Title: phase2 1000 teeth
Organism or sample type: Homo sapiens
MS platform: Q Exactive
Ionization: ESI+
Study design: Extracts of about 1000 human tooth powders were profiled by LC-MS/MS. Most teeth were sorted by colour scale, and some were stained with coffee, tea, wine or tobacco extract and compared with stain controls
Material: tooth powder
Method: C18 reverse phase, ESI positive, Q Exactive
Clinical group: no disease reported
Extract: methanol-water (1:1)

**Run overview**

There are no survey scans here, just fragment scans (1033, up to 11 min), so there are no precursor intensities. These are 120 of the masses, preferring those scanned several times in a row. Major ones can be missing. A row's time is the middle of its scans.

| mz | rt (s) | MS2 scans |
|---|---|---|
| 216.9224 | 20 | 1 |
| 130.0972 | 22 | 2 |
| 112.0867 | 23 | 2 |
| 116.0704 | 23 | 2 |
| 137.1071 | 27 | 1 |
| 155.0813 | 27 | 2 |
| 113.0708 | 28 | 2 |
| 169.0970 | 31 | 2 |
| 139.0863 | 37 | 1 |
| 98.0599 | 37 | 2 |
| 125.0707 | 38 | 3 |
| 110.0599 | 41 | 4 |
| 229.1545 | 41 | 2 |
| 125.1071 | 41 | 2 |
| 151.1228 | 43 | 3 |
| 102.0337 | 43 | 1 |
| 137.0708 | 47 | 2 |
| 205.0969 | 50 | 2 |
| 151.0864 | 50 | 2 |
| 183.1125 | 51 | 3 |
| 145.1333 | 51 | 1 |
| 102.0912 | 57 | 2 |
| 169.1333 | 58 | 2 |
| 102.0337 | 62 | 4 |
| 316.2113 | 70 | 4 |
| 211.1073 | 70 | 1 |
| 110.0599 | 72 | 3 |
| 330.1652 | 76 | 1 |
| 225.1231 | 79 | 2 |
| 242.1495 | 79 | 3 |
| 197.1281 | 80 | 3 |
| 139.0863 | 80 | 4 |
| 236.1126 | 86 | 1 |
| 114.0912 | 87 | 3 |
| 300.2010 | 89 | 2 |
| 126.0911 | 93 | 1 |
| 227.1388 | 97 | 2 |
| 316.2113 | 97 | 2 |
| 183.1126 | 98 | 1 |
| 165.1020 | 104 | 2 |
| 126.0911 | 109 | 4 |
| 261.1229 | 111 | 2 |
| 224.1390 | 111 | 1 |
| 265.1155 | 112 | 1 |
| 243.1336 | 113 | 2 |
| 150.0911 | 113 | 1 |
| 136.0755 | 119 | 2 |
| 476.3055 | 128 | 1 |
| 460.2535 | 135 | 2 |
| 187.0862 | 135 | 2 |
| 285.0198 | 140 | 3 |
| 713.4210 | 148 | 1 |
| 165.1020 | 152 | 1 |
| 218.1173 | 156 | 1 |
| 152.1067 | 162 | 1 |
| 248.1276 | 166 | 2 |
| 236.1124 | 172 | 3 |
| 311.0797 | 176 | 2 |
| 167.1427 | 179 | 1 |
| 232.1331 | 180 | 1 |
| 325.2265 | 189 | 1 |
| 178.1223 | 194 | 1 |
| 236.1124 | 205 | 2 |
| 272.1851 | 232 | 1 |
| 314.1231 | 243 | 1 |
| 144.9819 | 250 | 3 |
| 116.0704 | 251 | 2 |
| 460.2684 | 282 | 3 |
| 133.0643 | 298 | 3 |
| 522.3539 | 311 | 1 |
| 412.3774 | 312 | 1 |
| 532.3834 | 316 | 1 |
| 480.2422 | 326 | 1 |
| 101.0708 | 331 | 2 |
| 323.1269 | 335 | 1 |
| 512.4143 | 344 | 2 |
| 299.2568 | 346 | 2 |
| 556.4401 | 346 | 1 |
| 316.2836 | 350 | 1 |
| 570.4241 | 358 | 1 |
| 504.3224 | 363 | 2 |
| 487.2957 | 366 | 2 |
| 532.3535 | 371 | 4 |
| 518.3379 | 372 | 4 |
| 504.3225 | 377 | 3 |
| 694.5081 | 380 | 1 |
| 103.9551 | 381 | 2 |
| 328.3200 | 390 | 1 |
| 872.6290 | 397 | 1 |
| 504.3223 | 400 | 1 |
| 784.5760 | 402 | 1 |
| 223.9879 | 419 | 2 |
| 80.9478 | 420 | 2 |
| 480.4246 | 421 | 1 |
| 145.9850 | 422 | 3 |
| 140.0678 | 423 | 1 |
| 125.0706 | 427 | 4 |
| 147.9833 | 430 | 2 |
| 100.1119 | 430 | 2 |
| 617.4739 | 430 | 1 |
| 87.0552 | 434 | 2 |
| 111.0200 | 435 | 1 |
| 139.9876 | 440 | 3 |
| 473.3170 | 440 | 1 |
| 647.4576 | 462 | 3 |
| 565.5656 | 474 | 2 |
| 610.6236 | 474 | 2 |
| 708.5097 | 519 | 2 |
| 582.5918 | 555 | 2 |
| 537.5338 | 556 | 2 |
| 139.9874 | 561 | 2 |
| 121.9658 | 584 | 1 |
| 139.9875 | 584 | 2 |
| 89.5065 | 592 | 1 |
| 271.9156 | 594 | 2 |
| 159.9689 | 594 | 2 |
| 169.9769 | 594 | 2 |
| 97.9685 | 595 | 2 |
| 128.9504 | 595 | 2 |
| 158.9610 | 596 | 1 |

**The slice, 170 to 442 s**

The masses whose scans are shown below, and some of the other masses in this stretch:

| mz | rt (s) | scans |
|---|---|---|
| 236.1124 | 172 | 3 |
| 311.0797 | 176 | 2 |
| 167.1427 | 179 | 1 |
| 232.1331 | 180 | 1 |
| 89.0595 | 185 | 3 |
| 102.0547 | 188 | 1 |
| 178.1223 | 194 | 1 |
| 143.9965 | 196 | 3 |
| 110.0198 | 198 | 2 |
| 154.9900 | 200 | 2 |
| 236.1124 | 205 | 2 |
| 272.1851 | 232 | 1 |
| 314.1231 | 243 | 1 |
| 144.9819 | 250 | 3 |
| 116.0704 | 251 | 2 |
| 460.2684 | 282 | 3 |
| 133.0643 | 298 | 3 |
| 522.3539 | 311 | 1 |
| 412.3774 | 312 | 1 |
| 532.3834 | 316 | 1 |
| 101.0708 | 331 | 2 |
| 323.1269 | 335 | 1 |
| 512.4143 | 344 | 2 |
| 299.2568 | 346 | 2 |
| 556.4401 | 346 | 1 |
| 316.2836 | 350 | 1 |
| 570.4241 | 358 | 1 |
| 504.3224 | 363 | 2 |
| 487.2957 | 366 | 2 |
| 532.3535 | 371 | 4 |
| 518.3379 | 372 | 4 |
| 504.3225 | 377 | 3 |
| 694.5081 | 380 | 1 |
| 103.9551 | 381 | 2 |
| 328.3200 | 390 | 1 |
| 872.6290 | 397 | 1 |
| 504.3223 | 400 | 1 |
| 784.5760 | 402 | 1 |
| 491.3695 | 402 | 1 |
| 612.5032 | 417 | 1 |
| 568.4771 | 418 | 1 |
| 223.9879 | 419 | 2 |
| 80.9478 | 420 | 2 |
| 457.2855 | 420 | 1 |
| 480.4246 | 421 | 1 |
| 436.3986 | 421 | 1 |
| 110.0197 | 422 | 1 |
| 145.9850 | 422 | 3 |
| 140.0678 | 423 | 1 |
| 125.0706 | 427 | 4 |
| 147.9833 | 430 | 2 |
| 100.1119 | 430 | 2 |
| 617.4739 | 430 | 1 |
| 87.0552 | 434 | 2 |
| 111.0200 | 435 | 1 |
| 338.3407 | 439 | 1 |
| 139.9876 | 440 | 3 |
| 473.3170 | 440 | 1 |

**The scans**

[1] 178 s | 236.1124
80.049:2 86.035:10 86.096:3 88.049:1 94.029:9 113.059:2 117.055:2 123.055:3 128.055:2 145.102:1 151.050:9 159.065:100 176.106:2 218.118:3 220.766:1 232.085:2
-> Likely triacetin, CC(=O)OCC(COC(C)=O)OC(C)=O (C9H14O6, [M+NH4]+). Confidence 0.87.
Possible structures for C9H14O6 [M+NH4]+ (probability):
triacetin, CC(=O)OCC(COC(C)=O)OC(C)=O, p=0.87
not listed, p=0.13
Assigned peaks:
159.065 C7H11O4+

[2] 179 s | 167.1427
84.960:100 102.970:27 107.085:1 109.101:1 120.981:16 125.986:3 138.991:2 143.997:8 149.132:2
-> The ion is C11H19O+. A better scan would help confirm this. Much of the strong signal is not assigned to this ion.

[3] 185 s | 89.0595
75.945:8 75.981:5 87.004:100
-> Best ion formula, uncertain: C4H9O2+. A better scan would help confirm this.

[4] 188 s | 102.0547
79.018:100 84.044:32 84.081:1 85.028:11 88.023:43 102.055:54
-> Ion C4H8NO2+, likely [M+H]+ of C4H7NO2; structure open.

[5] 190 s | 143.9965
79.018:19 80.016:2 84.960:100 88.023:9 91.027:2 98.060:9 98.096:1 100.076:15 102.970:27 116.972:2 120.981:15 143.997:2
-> Probably not a sample metabolite as such: calcium adduct ion, CaC3H6NO3+. Confidence 0.58.

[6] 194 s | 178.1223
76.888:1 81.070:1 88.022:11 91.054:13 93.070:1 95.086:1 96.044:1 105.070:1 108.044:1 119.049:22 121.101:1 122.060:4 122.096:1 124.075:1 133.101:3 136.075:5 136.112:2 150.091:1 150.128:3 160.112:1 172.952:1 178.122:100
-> Ion C11H16NO+, likely [M+H]+ of C11H15NO; structure open. Confidence 0.70.
Assigned peaks:
178.122 C11H16NO+ (precursor)
160.112 C11H14N+
150.128 C10H16N+
150.091 C9H12NO+
136.112 C9H14N+
136.075 C8H10NO+
133.101 C10H13+
122.096 C8H12N+
122.060 C7H8NO+
119.049 C8H7O+
108.044 C6H6NO+
105.070 C8H9+
96.044 C5H6NO+
95.086 C7H11+
93.070 C7H9+
91.054 C7H7+

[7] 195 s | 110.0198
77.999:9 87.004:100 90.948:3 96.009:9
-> Reads as inorganic or metal-containing ion. Confidence 0.92.

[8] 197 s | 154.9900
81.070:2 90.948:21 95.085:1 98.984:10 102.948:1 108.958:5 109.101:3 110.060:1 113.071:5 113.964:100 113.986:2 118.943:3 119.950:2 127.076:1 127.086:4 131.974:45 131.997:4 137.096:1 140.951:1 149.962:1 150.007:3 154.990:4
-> Reads as inorganic or metal-containing ion. Confidence 0.80.

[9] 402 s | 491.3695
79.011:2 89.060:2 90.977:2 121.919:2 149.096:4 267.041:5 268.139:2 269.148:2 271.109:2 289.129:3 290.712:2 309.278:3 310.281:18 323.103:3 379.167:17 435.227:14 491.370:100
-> Best ion formula, uncertain: C28H52NaO5+. A better scan would help confirm this.

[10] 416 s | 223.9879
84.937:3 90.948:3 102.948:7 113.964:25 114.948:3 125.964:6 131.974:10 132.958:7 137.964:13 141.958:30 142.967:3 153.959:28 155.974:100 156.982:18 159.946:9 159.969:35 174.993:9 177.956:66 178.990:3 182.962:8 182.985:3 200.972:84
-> Reads as inorganic or metal-containing ion. Confidence 0.80.

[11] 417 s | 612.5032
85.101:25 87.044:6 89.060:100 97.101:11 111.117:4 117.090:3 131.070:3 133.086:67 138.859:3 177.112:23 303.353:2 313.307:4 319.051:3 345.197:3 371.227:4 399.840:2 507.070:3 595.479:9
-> [M+NH4]+ of C32H66O9; a weak lead is CCCCCCCCCCCCCCCCOCCOCCOCCOCCOCCOCCOCCOCCO or something close to it. Confidence 0.54. Class: Organooxygen compounds.
Assigned peaks:
595.479 C32H67O9+
97.101 C7H13+
87.044 C4H7O2+
85.101 C6H13+

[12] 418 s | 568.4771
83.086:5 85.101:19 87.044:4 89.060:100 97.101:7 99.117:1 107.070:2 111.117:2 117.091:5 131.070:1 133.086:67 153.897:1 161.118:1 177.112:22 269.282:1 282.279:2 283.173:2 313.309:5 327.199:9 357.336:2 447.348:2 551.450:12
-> [M+NH4]+ of C30H62O8; a weak lead is CCCCCCCCCCCCCCCCOCCOCCOCCOCCOCCOCCOCCO or something close to it. Confidence 0.70. Class: Organooxygen compounds.
Assigned peaks:
551.450 C30H63O8+
117.091 C6H13O2+
97.101 C7H13+
85.101 C6H13+
83.086 C6H11+

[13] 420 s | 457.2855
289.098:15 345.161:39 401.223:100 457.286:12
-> Ion C28H42O3P+, likely [M+H]+ of C28H41O3P; structure open. Confidence 0.71.
Possible structures for C28H41O3P [M+H]+ (probability):
CC(C)(C)c1cc(C(C)(C)C)c2op(O)oc3c(C(C)(C)C)cc(C(C)(C)C)cc3c2c1, p=0.27
not listed, p=0.73
Assigned peaks:
457.286 C28H42O3P+ (precursor)
401.223 C24H34O3P+
345.161 C20H26O3P+
289.098 C16H18O3P+

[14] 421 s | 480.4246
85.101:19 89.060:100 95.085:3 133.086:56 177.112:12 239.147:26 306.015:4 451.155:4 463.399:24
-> [M+NH4]+ of C26H54O6; a weak lead is 2-[2-[2-[2-(2-hexadecoxyethoxy)ethoxy]ethoxy]ethoxy]ethanol, CCCCCCCCCCCCCCCCOCCOCCOCCOCCOCCO or something close to it. Confidence 0.69.
Assigned peaks:
463.399 C26H55O6+
85.101 C6H13+

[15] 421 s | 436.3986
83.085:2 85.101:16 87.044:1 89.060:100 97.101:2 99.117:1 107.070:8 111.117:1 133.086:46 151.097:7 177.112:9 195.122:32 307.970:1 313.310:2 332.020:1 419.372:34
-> Likely 2-[2-[2-(2-hexadecoxyethoxy)ethoxy]ethoxy]ethanol, CCCCCCCCCCCCCCCCOCCOCCOCCOCCO or a close isomer (C24H50O5, [M+NH4]+). Confidence 0.73. Class: Organooxygen compounds.
Assigned peaks:
419.372 C24H51O5+
195.122 C8H19O5+
151.097 C6H15O4+
107.070 C4H11O3+
85.101 C6H13+

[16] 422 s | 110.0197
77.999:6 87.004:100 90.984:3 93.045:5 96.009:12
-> Reads as inorganic or metal-containing ion. A better scan would help confirm this. Confidence 0.90.

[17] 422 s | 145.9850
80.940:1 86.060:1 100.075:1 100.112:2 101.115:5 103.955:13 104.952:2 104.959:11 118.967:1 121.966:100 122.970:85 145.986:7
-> Reads as inorganic or metal-containing ion. Confidence 0.80.

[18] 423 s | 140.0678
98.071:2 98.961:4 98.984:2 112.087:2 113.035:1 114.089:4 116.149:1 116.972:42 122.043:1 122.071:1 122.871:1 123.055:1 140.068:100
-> Reads as inorganic or metal-containing ion. A better scan would help confirm this. Confidence 0.78.

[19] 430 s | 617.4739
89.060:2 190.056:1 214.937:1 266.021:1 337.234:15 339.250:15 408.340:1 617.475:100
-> Best ion formula, uncertain: C36H66NaO6+. Confidence 0.68.
Assigned peaks:
617.475 C36H66NaO6+ (precursor)
339.250 C18H36NaO4+
337.234 C18H34NaO4+

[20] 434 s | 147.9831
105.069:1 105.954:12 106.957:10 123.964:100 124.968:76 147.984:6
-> Reads as inorganic or metal-containing ion. Confidence 0.80.

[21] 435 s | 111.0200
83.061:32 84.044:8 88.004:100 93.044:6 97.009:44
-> Best ion formula, uncertain: C2H8O3P+. A better scan would help confirm this.

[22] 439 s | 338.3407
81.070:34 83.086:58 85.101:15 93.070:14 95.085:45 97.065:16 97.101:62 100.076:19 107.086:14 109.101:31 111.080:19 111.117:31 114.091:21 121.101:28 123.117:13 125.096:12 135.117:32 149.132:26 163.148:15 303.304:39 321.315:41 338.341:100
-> Ion C22H44NO+, likely [M+H]+ of C22H43NO; structure open. Confidence 0.98. Class: Fatty Acyls.
Assigned peaks:
338.341 C22H44NO+ (precursor)
321.315 C22H41O+
303.304 C22H39+
163.148 C12H19+
149.132 C11H17+
135.117 C10H15+
125.096 C8H13O+
123.117 C9H15+
121.101 C9H13+
114.091 C6H12NO+
111.117 C8H15+
111.080 C7H11O+
109.101 C8H13+
107.086 C8H11+
100.076 C5H10NO+
97.101 C7H13+
97.065 C6H9O+
95.085 C7H11+
93.070 C7H9+
85.101 C6H13+
83.086 C6H11+
81.070 C6H9+

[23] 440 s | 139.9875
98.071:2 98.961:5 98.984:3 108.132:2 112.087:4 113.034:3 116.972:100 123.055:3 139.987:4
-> Reads as inorganic or metal-containing ion. A better scan would help confirm this. Confidence 0.78.

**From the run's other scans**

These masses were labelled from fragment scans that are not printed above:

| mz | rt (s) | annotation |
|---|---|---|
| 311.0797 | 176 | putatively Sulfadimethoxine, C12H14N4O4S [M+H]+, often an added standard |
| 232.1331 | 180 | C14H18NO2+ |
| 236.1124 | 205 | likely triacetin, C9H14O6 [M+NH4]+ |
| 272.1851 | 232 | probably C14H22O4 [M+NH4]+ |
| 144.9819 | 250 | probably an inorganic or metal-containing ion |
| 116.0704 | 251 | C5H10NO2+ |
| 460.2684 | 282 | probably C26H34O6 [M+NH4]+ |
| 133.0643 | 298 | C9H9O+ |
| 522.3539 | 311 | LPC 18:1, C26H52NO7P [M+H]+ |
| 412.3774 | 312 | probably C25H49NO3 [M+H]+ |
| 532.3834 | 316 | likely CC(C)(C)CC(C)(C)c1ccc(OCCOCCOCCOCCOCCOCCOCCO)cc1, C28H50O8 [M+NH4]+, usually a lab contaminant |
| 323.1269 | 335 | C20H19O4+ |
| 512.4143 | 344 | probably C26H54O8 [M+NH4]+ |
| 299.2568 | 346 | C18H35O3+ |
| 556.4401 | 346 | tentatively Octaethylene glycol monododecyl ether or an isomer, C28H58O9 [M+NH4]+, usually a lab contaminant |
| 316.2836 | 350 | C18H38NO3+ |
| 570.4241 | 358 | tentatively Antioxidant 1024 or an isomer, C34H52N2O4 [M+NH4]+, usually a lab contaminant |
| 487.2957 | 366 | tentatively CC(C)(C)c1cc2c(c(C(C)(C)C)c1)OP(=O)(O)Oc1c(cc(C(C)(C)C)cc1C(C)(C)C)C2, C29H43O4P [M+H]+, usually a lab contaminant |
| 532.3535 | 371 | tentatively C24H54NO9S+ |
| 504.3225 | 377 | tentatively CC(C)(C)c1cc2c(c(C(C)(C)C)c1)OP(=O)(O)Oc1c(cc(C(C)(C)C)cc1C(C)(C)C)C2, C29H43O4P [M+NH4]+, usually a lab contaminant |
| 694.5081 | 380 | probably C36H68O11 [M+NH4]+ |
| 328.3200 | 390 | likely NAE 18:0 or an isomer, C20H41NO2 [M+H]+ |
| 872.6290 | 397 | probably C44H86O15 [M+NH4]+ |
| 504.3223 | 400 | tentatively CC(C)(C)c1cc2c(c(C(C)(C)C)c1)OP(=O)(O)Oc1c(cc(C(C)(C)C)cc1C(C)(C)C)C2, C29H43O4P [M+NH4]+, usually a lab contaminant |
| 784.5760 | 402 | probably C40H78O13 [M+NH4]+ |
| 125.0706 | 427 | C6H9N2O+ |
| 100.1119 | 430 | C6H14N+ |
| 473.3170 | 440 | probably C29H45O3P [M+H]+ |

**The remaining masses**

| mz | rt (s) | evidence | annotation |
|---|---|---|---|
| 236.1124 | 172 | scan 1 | likely triacetin, C9H14O6 [M+NH4]+ |
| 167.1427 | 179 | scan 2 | probably C11H19O+ (the spectrum may be mixed) |
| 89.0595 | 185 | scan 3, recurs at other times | tentatively C4H9O2+ (perhaps background, or a peak's tail) |
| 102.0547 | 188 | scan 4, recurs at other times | probably C4H7NO2 [M+H]+ (perhaps background, or a peak's tail) |
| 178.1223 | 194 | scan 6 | probably C11H15NO [M+H]+ |
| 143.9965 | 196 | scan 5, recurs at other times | probably a calcium adduct ion (perhaps background, or a peak's tail) |
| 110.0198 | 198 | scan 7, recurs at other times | probably an inorganic or metal-containing ion (perhaps background, or a peak's tail) |
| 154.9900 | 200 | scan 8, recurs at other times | probably an inorganic or metal-containing ion (perhaps background, or a peak's tail) |
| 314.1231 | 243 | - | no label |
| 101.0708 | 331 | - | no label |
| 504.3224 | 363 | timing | probably [M+NH4]+ of the molecule that gives 487.2957 (C29H43O4P), usually a lab contaminant |
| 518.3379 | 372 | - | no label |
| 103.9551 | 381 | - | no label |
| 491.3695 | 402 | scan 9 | tentatively C28H52NaO5+ |
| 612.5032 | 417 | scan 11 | tentatively CCCCCCCCCCCCCCCCOCCOCCOCCOCCOCCOCCOCCOCCO or an isomer, C32H66O9 [M+NH4]+, usually a lab contaminant |
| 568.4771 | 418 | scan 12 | tentatively CCCCCCCCCCCCCCCCOCCOCCOCCOCCOCCOCCOCCO or an isomer, C30H62O8 [M+NH4]+, usually a lab contaminant |
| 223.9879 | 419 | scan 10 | probably an inorganic or metal-containing ion |
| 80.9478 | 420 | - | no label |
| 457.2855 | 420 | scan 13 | probably C28H41O3P [M+H]+ |
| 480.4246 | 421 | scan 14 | tentatively 2-[2-[2-[2-(2-hexadecoxyethoxy)ethoxy]ethoxy]ethoxy]ethanol or an isomer, C26H54O6 [M+NH4]+, usually a lab contaminant |
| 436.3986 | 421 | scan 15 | likely 2-[2-[2-(2-hexadecoxyethoxy)ethoxy]ethoxy]ethanol or an isomer, C24H50O5 [M+NH4]+, usually a lab contaminant |
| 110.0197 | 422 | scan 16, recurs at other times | probably an inorganic or metal-containing ion (perhaps background, or a peak's tail) |
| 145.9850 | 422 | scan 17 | probably an inorganic or metal-containing ion |
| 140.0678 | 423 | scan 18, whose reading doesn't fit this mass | no label |
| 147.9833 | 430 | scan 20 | probably an inorganic or metal-containing ion |
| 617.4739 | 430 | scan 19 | tentatively C36H66NaO6+ |
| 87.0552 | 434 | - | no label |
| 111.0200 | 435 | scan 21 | tentatively C2H8O3P+ |
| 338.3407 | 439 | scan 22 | probably C22H43NO [M+H]+ |
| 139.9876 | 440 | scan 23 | probably an inorganic or metal-containing ion |

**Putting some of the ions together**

- At 366 s, 2 masses probably come from one molecule, tentatively CC(C)(C)c1cc2c(c(C(C)(C)C)c1)OP(=O)(O)Oc1c(cc(C(C)(C)C)cc1C(C)(C)C)C2 (C29H43O4P), usually a lab contaminant: 487.2957 [M+H]+ and 504.3224 [M+NH4]+.